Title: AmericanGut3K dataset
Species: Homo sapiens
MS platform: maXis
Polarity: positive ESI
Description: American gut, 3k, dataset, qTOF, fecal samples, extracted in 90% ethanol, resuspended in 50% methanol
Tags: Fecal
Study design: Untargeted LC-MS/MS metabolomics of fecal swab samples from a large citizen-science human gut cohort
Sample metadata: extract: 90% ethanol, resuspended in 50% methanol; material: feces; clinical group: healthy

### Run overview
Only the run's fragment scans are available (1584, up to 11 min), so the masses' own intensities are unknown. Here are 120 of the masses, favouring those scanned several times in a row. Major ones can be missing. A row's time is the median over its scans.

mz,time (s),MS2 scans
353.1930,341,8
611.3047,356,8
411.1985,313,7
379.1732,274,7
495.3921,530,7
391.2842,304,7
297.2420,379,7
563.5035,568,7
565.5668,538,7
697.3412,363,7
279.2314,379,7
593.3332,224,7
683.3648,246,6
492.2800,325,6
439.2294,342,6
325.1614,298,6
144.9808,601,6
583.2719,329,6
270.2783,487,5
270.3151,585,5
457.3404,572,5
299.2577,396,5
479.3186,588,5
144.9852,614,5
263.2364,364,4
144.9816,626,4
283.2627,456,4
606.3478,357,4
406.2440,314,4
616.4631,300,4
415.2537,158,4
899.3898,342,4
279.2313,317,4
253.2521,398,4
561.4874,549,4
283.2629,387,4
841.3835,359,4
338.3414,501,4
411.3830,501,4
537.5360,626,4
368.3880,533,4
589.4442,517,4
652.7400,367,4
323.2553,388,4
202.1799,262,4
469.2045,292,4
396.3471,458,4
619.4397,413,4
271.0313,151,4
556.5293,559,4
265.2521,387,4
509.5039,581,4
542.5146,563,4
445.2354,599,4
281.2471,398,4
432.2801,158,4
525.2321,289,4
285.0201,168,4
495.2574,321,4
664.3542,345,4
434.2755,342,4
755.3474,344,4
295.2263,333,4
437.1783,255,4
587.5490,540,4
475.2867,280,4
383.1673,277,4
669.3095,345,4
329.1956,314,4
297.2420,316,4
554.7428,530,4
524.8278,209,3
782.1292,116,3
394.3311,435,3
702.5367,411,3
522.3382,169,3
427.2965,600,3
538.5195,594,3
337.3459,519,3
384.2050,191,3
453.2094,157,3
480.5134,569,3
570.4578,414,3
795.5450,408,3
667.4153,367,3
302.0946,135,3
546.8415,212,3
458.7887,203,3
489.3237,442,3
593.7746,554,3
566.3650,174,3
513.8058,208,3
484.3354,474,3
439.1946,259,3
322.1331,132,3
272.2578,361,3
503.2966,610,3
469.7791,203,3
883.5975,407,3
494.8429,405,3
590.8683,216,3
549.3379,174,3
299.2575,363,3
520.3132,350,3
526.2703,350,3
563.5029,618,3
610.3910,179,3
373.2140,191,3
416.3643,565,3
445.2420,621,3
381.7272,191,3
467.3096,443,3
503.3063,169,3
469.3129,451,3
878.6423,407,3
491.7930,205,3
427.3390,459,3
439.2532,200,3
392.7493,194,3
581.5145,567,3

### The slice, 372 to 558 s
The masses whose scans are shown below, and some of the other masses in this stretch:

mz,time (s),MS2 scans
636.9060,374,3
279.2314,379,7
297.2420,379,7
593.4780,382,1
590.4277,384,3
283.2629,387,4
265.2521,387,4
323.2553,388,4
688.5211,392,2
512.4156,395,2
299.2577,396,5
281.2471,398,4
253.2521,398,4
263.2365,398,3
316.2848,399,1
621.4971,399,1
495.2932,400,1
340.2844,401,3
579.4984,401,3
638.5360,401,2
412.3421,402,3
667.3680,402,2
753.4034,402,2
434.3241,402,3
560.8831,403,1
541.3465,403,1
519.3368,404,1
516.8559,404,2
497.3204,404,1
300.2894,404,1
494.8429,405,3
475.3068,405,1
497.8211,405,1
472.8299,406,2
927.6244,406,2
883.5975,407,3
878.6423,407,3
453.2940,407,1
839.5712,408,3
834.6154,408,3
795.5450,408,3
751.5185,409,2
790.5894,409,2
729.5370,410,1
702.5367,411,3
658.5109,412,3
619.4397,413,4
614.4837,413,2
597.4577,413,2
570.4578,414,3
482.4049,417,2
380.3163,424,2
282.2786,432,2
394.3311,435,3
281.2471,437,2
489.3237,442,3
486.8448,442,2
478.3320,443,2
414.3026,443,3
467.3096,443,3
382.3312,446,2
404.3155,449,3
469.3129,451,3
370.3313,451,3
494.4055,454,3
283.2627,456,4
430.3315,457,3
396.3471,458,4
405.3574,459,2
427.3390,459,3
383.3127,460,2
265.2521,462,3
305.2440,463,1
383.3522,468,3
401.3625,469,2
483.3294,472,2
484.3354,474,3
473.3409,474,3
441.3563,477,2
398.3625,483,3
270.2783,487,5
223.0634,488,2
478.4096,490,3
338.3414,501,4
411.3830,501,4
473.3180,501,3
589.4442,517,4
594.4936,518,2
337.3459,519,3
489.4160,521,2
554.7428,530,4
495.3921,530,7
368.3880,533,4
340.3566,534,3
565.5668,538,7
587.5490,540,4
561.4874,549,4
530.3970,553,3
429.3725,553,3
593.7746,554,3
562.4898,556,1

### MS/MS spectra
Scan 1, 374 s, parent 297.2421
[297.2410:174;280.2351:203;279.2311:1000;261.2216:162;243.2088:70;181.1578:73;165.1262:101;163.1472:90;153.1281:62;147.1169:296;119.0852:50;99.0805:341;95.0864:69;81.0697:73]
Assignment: Ion C18H33O3+, likely [M+H]+ of C18H32O3; structure open. (p = 0.95). Class: Fatty Acyls.
Assigned peaks: m/z 297.2410 C18H33O3+ precursor; m/z 279.2311 C18H31O2+ (loss of H2O); m/z 261.2216 C18H29O+ (loss of 2 H2O); m/z 181.1578 C12H21O+; m/z 163.1472 C12H19+; m/z 153.1281 C10H17O+; m/z 147.1169 C11H15+; m/z 119.0852 C9H11+; m/z 99.0805 C6H11O+; m/z 95.0864 C7H11+; m/z 81.0697 C6H9+

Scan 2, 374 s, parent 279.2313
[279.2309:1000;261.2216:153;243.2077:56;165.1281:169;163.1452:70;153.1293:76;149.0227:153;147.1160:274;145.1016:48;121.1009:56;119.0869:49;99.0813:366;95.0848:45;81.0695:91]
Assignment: Appears at about the same time as scan 1, and the two masses fit one molecule, C18H32O3, as [M+H]+ there and [M+H-H2O]+ here. So this ion is probably C18H31O2+.
Assigned peaks: m/z 279.2309 C18H31O2+ precursor; m/z 261.2216 C18H29O+ (loss of H2O); m/z 165.1281 C11H17O+; m/z 147.1160 C11H15+; m/z 145.1016 C11H13+; m/z 121.1009 C9H13+; m/z 99.0813 C6H11O+; m/z 95.0848 C7H11+; m/z 81.0695 C6H9+

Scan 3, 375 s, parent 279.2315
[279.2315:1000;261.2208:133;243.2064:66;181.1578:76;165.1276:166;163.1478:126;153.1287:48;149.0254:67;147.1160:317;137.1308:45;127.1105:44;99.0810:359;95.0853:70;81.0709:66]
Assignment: Comes out with scan 1, and together they fit one molecule, C18H32O3, as [M+H]+ there and [M+H-H2O]+ here. So this ion is probably C18H31O2+.
Assigned peaks: m/z 279.2315 C18H31O2+ precursor; m/z 261.2208 C18H29O+ (loss of H2O); m/z 181.1578 C12H21O+ (loss of C6H10O); m/z 165.1276 C11H17O+; m/z 163.1478 C12H19+; m/z 147.1160 C11H15+; m/z 99.0810 C6H11O+; m/z 95.0853 C7H11+

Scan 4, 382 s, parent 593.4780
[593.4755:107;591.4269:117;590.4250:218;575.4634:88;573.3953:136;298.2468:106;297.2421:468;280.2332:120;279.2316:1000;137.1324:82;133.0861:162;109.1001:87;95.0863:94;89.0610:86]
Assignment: Comes out with scan 1, and together they fit one molecule, C18H32O3, as [M+H]+ there and [2M+H]+ here. The ion is then C36H65O6+.
Assigned peaks: m/z 593.4755 C36H65O6+ precursor; m/z 297.2421 C18H33O3+; m/z 279.2316 C18H31O2+; m/z 137.1324 C10H17+; m/z 95.0863 C7H11+

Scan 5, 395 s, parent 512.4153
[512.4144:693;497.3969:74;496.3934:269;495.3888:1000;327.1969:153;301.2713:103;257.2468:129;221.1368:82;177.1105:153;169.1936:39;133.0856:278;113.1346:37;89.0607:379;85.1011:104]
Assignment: Ion formula probably C26H58NO8+. A better scan would help confirm this. (p = 0.72).
Chance of each structure for C26H54O8 [M+NH4]+: Dodecylheptaglycol, CCCCCCCCCCCCOCCOCCOCCOCCOCCOCCOCCO (0.25); none of these (0.75)
Assigned peaks: m/z 512.4144 C26H58NO8+ precursor; m/z 495.3888 C26H55O8+ (loss of NH3); m/z 257.2468 C16H33O2+; m/z 133.0856 C6H13O3+; m/z 89.0607 C4H9O2+; m/z 85.1011 C6H13+

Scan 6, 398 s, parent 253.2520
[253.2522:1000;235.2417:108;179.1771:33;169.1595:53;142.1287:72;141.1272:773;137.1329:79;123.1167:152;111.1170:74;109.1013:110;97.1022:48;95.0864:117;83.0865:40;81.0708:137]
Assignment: Ion C17H33O+, likely [M+H]+ of C17H32O; structure open. (p = 0.90).
Assigned peaks: m/z 253.2522 C17H33O+ precursor; m/z 235.2417 C17H31+ (loss of H2O); m/z 169.1595 C11H21O+ (loss of C6H12); m/z 141.1272 C9H17O+; m/z 137.1329 C10H17+; m/z 123.1167 C9H15+; m/z 111.1170 C8H15+; m/z 109.1013 C8H13+; m/z 95.0864 C7H11+; m/z 81.0708 C6H9+

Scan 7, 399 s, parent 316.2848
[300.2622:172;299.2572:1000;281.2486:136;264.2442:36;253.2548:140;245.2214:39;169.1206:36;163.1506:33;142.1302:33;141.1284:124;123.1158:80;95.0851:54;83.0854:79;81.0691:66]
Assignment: Ion formula probably C18H38NO3+. This ion alone may not settle the call. (p = 0.84).
Assigned peaks: m/z 299.2572 C18H35O3+ (loss of NH3); m/z 281.2486 C18H33O2+ (loss of H2O + NH3); m/z 141.1284 C9H17O+; m/z 123.1158 C9H15+; m/z 95.0851 C7H11+; m/z 83.0854 C6H11+; m/z 81.0691 C6H9+

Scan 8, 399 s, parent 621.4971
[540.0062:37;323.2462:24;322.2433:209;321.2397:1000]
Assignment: Ion formula probably C36H68NaO6+. The selected precursor is its M+2 isotope peak. (p = 0.63)

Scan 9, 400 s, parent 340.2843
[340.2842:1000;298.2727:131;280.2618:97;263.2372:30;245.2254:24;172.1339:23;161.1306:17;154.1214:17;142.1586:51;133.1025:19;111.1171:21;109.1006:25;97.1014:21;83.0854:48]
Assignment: Ion formula C20H38NO3+; adduct and structure open. (p = 1.00).
Assigned peaks: m/z 340.2842 C20H38NO3+ precursor; m/z 298.2727 C18H36NO2+ (loss of C2H2O); m/z 263.2372 C18H31O+ (loss of C2H7NO2); m/z 245.2254 C18H29+; m/z 172.1339 C9H18NO2+; m/z 142.1586 C9H20N+; m/z 111.1171 C8H15+; m/z 109.1006 C8H13+; m/z 97.1014 C7H13+; m/z 83.0854 C6H11+

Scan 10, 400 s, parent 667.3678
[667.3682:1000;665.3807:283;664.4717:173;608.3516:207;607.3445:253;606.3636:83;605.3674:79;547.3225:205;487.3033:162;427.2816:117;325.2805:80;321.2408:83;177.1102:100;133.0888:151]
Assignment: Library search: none. No confident formula. Mass differences fit C6H12O6 to 487.3033.

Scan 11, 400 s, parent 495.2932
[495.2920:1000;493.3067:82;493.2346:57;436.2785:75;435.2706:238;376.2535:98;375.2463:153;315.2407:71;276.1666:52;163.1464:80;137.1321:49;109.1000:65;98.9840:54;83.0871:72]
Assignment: Ion formula probably C25H44NaO8+. A better scan would help confirm this.

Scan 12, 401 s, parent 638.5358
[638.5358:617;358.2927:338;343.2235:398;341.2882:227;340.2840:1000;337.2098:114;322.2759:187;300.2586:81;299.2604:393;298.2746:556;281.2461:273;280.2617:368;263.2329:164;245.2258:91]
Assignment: Ion formula probably C38H72NO6+. (p = 0.53).
Assigned peaks: m/z 638.5358 C38H72NO6+ precursor; m/z 340.2840 C20H38NO3+; m/z 299.2604 C21H33N+•; m/z 298.2746 C18H36NO2+; m/z 281.2461 C18H33O2+; m/z 245.2258 C18H29+

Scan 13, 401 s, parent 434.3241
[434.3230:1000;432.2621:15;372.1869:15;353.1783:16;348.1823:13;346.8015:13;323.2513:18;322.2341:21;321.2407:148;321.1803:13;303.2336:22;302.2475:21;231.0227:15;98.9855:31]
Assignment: Ion C24H45NNaO4+, likely [M+Na]+ of C24H45NO4; structure open. This ion alone may not settle the call. (p = 0.71).
Assigned peaks: m/z 434.3230 C24H45NNaO4+ precursor; m/z 322.2341 C17H33NNaO3+

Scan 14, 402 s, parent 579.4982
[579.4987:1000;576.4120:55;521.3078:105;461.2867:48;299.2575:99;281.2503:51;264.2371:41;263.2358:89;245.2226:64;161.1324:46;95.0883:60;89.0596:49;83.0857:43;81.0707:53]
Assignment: Ion formula probably C36H67O5+.

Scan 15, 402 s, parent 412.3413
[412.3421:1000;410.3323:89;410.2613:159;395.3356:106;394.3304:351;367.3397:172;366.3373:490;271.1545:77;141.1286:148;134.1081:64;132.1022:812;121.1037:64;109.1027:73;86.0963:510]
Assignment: Elutes with scan 13, and the two masses fit one molecule, C24H45NO4, as [M+Na]+ there and [M+H]+ here. That would make the ion C24H46NO4+.
Assigned peaks: m/z 412.3421 C24H46NO4+ precursor; m/z 394.3304 C24H44NO3+ (loss of H2O); m/z 366.3373 C23H44NO2+ (loss of CH2O2); m/z 132.1022 C6H14NO2+; m/z 86.0963 C5H12N+

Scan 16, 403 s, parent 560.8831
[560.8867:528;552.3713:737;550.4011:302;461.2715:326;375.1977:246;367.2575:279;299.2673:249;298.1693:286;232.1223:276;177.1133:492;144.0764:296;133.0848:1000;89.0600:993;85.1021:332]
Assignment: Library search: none. No confident formula. By mass alone: 144.0764 C5H10N3O2+, 89.0600 C4H9O2+.

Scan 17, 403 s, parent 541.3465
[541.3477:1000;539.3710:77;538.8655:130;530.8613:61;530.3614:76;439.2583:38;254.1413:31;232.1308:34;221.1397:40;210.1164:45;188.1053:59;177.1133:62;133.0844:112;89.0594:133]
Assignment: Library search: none. No confident formula. By mass alone: 89.0594 C4H9O2+.

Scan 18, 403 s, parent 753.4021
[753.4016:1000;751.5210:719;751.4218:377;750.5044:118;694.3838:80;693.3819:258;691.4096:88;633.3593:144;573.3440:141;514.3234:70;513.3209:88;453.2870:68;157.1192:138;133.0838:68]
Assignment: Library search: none. No confident formula. Mass differences fit C2H4O2 to 693.3819.

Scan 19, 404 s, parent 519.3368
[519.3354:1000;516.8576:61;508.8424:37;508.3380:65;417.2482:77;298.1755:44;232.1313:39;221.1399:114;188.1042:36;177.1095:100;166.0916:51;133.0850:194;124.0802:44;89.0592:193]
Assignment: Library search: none. No confident formula. By mass alone: 89.0592 C4H9O2+.

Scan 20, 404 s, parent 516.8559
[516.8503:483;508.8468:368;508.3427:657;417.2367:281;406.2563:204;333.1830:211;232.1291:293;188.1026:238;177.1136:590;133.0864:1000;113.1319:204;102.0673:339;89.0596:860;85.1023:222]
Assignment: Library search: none. No confident formula. By mass alone: 133.0864 C6H13O3+, 113.1319 C8H17+, 89.0596 C4H9O2+.

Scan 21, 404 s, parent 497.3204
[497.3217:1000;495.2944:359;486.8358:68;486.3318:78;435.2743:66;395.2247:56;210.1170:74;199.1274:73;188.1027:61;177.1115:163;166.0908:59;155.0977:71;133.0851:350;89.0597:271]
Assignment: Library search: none. No confident formula. By mass alone: 89.0597 C4H9O2+.

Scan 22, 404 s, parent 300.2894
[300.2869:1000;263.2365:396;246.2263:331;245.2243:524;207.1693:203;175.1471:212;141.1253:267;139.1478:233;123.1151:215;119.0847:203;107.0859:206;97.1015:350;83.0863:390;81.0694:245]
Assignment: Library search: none. No confident formula. By mass alone: 139.1478 C10H19+, 97.1015 C7H13+, 83.0863 C6H11+, 81.0694 C6H9+.

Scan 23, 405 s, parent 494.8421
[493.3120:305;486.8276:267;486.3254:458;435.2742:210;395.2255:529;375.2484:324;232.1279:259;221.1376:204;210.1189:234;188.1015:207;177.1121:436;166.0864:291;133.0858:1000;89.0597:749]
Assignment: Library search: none. No confident formula. By mass alone: 89.0597 C4H9O2+.

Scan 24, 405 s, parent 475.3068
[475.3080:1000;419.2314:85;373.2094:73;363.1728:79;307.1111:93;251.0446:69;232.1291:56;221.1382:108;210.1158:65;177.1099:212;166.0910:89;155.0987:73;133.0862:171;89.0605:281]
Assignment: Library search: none. No confident formula. By mass alone: 133.0862 C6H13O3+, 89.0605 C4H9O2+.

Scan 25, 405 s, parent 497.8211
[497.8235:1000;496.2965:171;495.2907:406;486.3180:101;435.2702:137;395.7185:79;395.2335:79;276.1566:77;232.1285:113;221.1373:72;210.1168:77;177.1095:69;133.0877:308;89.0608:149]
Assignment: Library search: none. No confident formula.

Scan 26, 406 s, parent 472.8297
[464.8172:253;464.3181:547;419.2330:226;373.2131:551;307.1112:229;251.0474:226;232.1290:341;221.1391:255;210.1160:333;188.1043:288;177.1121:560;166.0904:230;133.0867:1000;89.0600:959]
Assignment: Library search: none. No confident formula. By mass alone: 133.0867 C6H13O3+, 89.0600 C4H9O2+.

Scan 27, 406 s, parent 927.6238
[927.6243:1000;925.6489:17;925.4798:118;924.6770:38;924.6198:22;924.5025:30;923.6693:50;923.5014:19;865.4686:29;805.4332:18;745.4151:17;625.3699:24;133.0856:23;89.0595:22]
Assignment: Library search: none. No confident formula. By mass alone: 89.0595 C4H9O2+.

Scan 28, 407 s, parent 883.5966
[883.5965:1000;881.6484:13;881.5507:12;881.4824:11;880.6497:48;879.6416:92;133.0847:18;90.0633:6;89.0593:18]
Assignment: Ion formula probably C43H88NaO16+. This ion alone may not settle the call.

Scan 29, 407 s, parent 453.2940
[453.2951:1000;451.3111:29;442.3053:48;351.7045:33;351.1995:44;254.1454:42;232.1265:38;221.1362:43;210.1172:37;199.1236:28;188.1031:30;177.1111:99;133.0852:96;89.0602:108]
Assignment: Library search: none. No confident formula. By mass alone: 89.0602 C4H9O2+.

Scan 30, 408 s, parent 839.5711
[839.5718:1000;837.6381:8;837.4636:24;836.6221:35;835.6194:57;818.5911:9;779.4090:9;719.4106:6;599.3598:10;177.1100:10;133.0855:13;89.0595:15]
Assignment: Ion formula probably C41H84NaO15+. This ion alone may not settle the call.

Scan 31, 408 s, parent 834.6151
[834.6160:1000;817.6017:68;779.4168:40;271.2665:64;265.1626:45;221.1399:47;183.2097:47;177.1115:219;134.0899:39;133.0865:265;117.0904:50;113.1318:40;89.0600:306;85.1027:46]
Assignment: Ion formula probably C41H88NO15+. (p = 0.68).
Chance of each structure for C41H84O15 [M+NH4]+: CCCCCCCCCCCCCOCCOCCOCCOCCOCCOCCOCCOCCOCCOCCOCCOCCOCCOCCO (0.32); CC(C)CCCCCCCCCCOCCOCCOCCOCCOCCOCCOCCOCCOCCOCCOCCOCCOCCOCCO (0.05); none of these (0.63)
Assigned peaks: m/z 834.6160 C41H88NO15+ precursor; m/z 221.1399 C13H19NO2+•; m/z 177.1115 C8H17O4+; m/z 133.0865 C6H13O3+; m/z 117.0904 C6H13O2+; m/z 113.1318 C8H17+; m/z 89.0600 C4H9O2+

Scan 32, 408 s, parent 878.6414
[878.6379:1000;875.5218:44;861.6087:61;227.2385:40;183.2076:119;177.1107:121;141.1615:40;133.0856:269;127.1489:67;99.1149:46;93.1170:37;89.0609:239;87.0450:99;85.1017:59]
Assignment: Ion formula probably C43H92NO16+.

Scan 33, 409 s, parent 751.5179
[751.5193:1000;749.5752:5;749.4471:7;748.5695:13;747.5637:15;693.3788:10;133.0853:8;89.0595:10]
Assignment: Ion formula C37H76NaO13+; adduct and structure open. This ion alone may not settle the call.

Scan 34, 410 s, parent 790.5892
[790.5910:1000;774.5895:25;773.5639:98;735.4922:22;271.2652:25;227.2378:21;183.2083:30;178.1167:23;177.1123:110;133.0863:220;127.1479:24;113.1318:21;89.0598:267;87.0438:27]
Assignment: Ion C39H84NO14+, likely [M+NH4]+ of C39H80O14; structure open. (p = 0.88). Class: Organooxygen compounds.
Chance of each structure for C39H80O14 [M+NH4]+: CCCCCCCCCCCCCOCCOCCOCCOCCOCCOCCOCCOCCOCCOCCOCCOCCOCCO (0.37); CC(C)CCCCCCCCCCOCCOCCOCCOCCOCCOCCOCCOCCOCCOCCOCCOCCOCCO (0.06); none of these (0.57)
Assigned peaks: m/z 790.5910 C39H84NO14+ precursor; m/z 773.5639 C39H81O14+ (loss of NH3); m/z 227.2378 C15H31O+; m/z 177.1123 C8H17O4+; m/z 133.0863 C6H13O3+; m/z 127.1479 C9H19+; m/z 113.1318 C8H17+; m/z 89.0598 C4H9O2+; m/z 87.0438 C4H7O2+

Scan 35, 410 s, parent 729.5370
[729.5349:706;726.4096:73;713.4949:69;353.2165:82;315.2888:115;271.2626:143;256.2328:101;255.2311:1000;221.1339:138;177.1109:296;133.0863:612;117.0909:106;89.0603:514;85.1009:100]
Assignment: Ion C37H77O13+, likely [M+H]+ of C37H76O13; structure open. (p = 0.72). Class: Organooxygen compounds.
Assigned peaks: m/z 729.5349 C37H77O13+ precursor; m/z 353.2165 C16H33O8+; m/z 315.2888 C19H39O3+; m/z 271.2626 C17H35O2+; m/z 255.2311 C16H31O2+; m/z 133.0863 C6H13O3+; m/z 117.0909 C6H13O2+; m/z 89.0603 C4H9O2+; m/z 85.1009 C6H13+

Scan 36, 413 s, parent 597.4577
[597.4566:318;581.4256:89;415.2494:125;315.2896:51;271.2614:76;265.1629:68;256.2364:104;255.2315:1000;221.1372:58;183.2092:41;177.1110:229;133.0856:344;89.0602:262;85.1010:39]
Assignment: Ion C31H65O10+, likely [M+H]+ of C31H64O10; structure open. (p = 0.90). Class: Organooxygen compounds.
Chance of each structure for C31H64O10 [M+H]+: CCCCCCCCCCCCCOCCOCCOCCOCCOCCOCCOCCOCCOCCO (0.32); CC(C)CCCCCCCCCCOCCOCCOCCOCCOCCOCCOCCOCCOCCO (0.05); CCCCCCCCCCC(C)COCCOCCOCCOCCOCCOCCOCCOCCOCCO (0.04); none of these (0.59)
Assigned peaks: m/z 597.4566 C31H65O10+ precursor; m/z 581.4256 C30H61O10+ (loss of CH4); m/z 315.2896 C19H39O3+; m/z 255.2315 C16H31O2+; m/z 221.1372 C10H21O5+; m/z 133.0856 C6H13O3+; m/z 89.0602 C4H9O2+

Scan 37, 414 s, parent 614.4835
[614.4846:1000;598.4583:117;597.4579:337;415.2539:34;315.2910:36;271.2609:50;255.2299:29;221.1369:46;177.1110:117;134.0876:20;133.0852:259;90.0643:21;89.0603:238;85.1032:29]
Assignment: Elutes with scan 36, and the two masses fit one molecule, C31H64O10, as [M+H]+ there and [M+NH4]+ here. [M+NH4]+ of C31H64O10; a weak lead is CCCCCCCCCCCCCOCCOCCOCCOCCOCCOCCOCCOCCOCCO or something close to it. (p = 0.51). Class: Organooxygen compounds.
Chance of each structure for C31H64O10 [M+NH4]+: CCCCCCCCCCCCCOCCOCCOCCOCCOCCOCCOCCOCCOCCO (0.37); CC(C)CCCCCCCCCCOCCOCCOCCOCCOCCOCCOCCOCCOCCO (0.06); CCCCCCCCCCC(C)COCCOCCOCCOCCOCCOCCOCCOCCOCCO (0.04); none of these (0.53)
Assigned peaks: m/z 614.4846 C31H68NO10+ precursor; m/z 597.4579 C31H65O10+ (loss of NH3); m/z 415.2539 C18H39O10+; m/z 315.2910 C19H39O3+; m/z 133.0852 C6H13O3+; m/z 89.0603 C4H9O2+

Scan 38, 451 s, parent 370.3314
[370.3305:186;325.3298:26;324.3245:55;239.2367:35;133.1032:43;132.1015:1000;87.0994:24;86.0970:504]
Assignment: [M+H]+ of Leu-C16:0 (C22H43NO3); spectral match. CCCCCCCCCCCCCCCC(=O)NC(CC(C)C)C(=O)O Chain, branch and double-bond positions are not determined.
Assigned peaks: m/z 370.3305 C22H44NO3+ precursor; m/z 324.3245 C21H42NO+ (loss of CH2O2); m/z 239.2367 C16H31O+; m/z 132.1015 C6H14NO2+; m/z 86.0970 C5H12N+

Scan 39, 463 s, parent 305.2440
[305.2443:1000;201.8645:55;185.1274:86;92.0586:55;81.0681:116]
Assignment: Ion formula C18H34NaO2+; adduct and structure open. This ion alone may not settle the call. (p = 0.98)

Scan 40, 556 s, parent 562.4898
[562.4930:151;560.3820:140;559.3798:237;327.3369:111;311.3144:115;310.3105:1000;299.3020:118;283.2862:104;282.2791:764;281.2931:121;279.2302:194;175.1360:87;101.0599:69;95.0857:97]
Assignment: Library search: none. No confident formula. By mass alone: 101.0599 C5H9O2+, 95.0857 C7H11+.

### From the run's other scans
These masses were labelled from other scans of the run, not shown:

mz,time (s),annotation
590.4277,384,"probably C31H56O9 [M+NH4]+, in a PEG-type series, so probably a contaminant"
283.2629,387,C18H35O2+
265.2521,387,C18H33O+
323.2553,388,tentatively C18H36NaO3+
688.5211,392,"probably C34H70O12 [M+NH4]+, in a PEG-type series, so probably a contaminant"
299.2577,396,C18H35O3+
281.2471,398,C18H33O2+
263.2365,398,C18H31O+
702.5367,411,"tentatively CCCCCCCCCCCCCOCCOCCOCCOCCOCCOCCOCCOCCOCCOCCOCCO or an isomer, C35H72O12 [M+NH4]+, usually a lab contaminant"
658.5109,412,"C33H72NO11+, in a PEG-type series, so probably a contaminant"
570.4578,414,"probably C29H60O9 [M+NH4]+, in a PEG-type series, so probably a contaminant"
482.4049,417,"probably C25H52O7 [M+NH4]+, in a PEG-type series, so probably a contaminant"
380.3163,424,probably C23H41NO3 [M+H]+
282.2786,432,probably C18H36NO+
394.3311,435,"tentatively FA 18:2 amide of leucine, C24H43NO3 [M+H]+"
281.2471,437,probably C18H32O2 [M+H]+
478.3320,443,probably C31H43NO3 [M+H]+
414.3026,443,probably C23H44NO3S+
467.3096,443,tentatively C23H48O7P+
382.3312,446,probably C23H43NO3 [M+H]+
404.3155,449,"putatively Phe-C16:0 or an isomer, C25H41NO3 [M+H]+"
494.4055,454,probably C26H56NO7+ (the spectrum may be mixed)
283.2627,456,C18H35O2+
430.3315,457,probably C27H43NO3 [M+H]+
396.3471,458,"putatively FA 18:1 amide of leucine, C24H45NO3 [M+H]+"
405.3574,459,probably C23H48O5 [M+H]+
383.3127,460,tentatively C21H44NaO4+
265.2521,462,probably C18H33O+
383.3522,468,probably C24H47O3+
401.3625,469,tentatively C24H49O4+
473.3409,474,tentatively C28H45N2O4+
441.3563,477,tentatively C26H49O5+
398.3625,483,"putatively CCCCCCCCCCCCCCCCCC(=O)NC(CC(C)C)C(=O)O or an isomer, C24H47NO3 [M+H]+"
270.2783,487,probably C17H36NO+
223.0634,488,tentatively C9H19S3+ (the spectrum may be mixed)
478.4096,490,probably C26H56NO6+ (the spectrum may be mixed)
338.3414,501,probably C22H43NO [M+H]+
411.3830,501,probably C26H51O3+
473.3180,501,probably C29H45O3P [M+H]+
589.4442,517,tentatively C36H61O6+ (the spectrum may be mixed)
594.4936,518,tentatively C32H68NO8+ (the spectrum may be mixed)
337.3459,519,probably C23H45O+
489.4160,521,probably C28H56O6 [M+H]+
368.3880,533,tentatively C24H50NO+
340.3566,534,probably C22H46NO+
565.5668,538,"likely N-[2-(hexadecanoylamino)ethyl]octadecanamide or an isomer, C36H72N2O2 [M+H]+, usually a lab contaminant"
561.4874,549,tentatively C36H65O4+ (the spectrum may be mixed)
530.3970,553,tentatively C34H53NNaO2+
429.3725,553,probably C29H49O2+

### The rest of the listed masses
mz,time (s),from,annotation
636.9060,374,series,"probably an ethoxylated polymer, one of a series with steps of C2H4O"
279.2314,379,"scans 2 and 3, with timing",probably [M+H-H2O]+ of the molecule that gives 297.2420 (C18H32O3)
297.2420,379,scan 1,probably C18H32O3 [M+H]+
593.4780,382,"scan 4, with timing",probably [2M+H]+ of the molecule that gives 297.2420 (C18H32O3)
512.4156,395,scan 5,"tentatively C26H58NO8+, in a PEG-type series, so probably a contaminant"
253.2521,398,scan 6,probably C17H32O [M+H]+
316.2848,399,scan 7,tentatively C18H38NO3+
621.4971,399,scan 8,perhaps an isotope peak of C36H68NaO6+
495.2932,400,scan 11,tentatively C25H44NaO8+
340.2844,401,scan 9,C20H38NO3+
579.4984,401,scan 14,tentatively C36H67O5+
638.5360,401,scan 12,tentatively C38H72NO6+
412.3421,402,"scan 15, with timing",probably [M+H]+ of the molecule that gives 434.3241 (C24H45NO4)
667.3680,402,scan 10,unassigned
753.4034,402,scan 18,unassigned
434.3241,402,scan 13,probably C24H45NO4 [M+Na]+
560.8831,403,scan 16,unassigned
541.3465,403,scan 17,unassigned
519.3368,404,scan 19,unassigned
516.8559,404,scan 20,unassigned
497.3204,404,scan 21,unassigned
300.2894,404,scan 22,unassigned
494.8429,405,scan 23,unassigned
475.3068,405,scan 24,unassigned
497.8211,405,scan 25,unassigned
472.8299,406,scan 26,unassigned
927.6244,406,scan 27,unassigned
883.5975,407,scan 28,tentatively C43H88NaO16+
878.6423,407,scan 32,"tentatively C43H92NO16+, in a PEG-type series, so probably a contaminant"
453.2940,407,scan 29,unassigned
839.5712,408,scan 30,tentatively C41H84NaO15+
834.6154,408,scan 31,"tentatively C41H88NO15+, in a PEG-type series, so probably a contaminant"
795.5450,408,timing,"probably [M+Na]+ of the molecule that gives 790.5894 (C39H80O14), in a PEG-type series, so probably a contaminant"
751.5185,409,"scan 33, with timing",probably [M+Na]+ of the molecule that gives 729.5370 (C37H76O13)
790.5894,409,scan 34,"probably C39H80O14 [M+NH4]+, in a PEG-type series, so probably a contaminant"
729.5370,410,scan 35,probably C37H76O13 [M+H]+
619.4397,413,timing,"probably [M+Na]+ of the molecule that gives 614.4837 (tentatively CCCCCCCCCCCCCOCCOCCOCCOCCOCCOCCOCCOCCOCCO or an isomer), usually a lab contaminant"
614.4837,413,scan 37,"tentatively CCCCCCCCCCCCCOCCOCCOCCOCCOCCOCCOCCOCCOCCO or an isomer, C31H64O10 [M+NH4]+, usually a lab contaminant"
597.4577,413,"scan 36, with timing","probably [M+H]+ of the molecule that gives 614.4837 (tentatively CCCCCCCCCCCCCOCCOCCOCCOCCOCCOCCOCCOCCOCCO or an isomer), usually a lab contaminant"
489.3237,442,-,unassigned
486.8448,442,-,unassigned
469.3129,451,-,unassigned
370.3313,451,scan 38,"putatively Leu-C16:0 or an isomer, C22H43NO3 [M+H]+"
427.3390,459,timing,probably [M+Na]+ of the molecule that gives 405.3574 (C23H48O5)
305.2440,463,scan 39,probably C18H34NaO2+
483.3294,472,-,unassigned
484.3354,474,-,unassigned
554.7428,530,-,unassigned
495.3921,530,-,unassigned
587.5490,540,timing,"probably [M+Na]+ of the molecule that gives 565.5668 (likely N-[2-(hexadecanoylamino)ethyl]octadecanamide or an isomer), usually a lab contaminant"
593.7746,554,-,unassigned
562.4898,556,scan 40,unassigned

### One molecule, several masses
- At 379 s, 3 masses probably come from one molecule, C18H32O3: 297.2420 [M+H]+, 279.2314 [M+H-H2O]+ and 593.4780 [2M+H]+.
- At 402 s, 2 masses probably come from one molecule, C24H45NO4: 434.3241 [M+Na]+ and 412.3421 [M+H]+.
- At 409 s, 2 masses probably come from one molecule, C39H80O14, in a PEG-type series, so probably a contaminant: 790.5894 [M+NH4]+ and 795.5450 [M+Na]+.
- At 410 s, 2 masses probably come from one molecule, C37H76O13: 729.5370 [M+H]+ and 751.5185 [M+Na]+.
- At 413 s, 3 masses probably come from one molecule, tentatively CCCCCCCCCCCCCOCCOCCOCCOCCOCCOCCOCCOCCOCCO or an isomer (C31H64O10), usually a lab contaminant: 614.4837 [M+NH4]+, 597.4577 [M+H]+ and 619.4397 [M+Na]+.
- At 459 s, 2 masses probably come from one molecule, C23H48O5: 405.3574 [M+H]+ and 427.3390 [M+Na]+.
- At 538 s, 2 masses probably come from one molecule, likely N-[2-(hexadecanoylamino)ethyl]octadecanamide or an isomer (C36H72N2O2), usually a lab contaminant: 565.5668 [M+H]+ and 587.5490 [M+Na]+.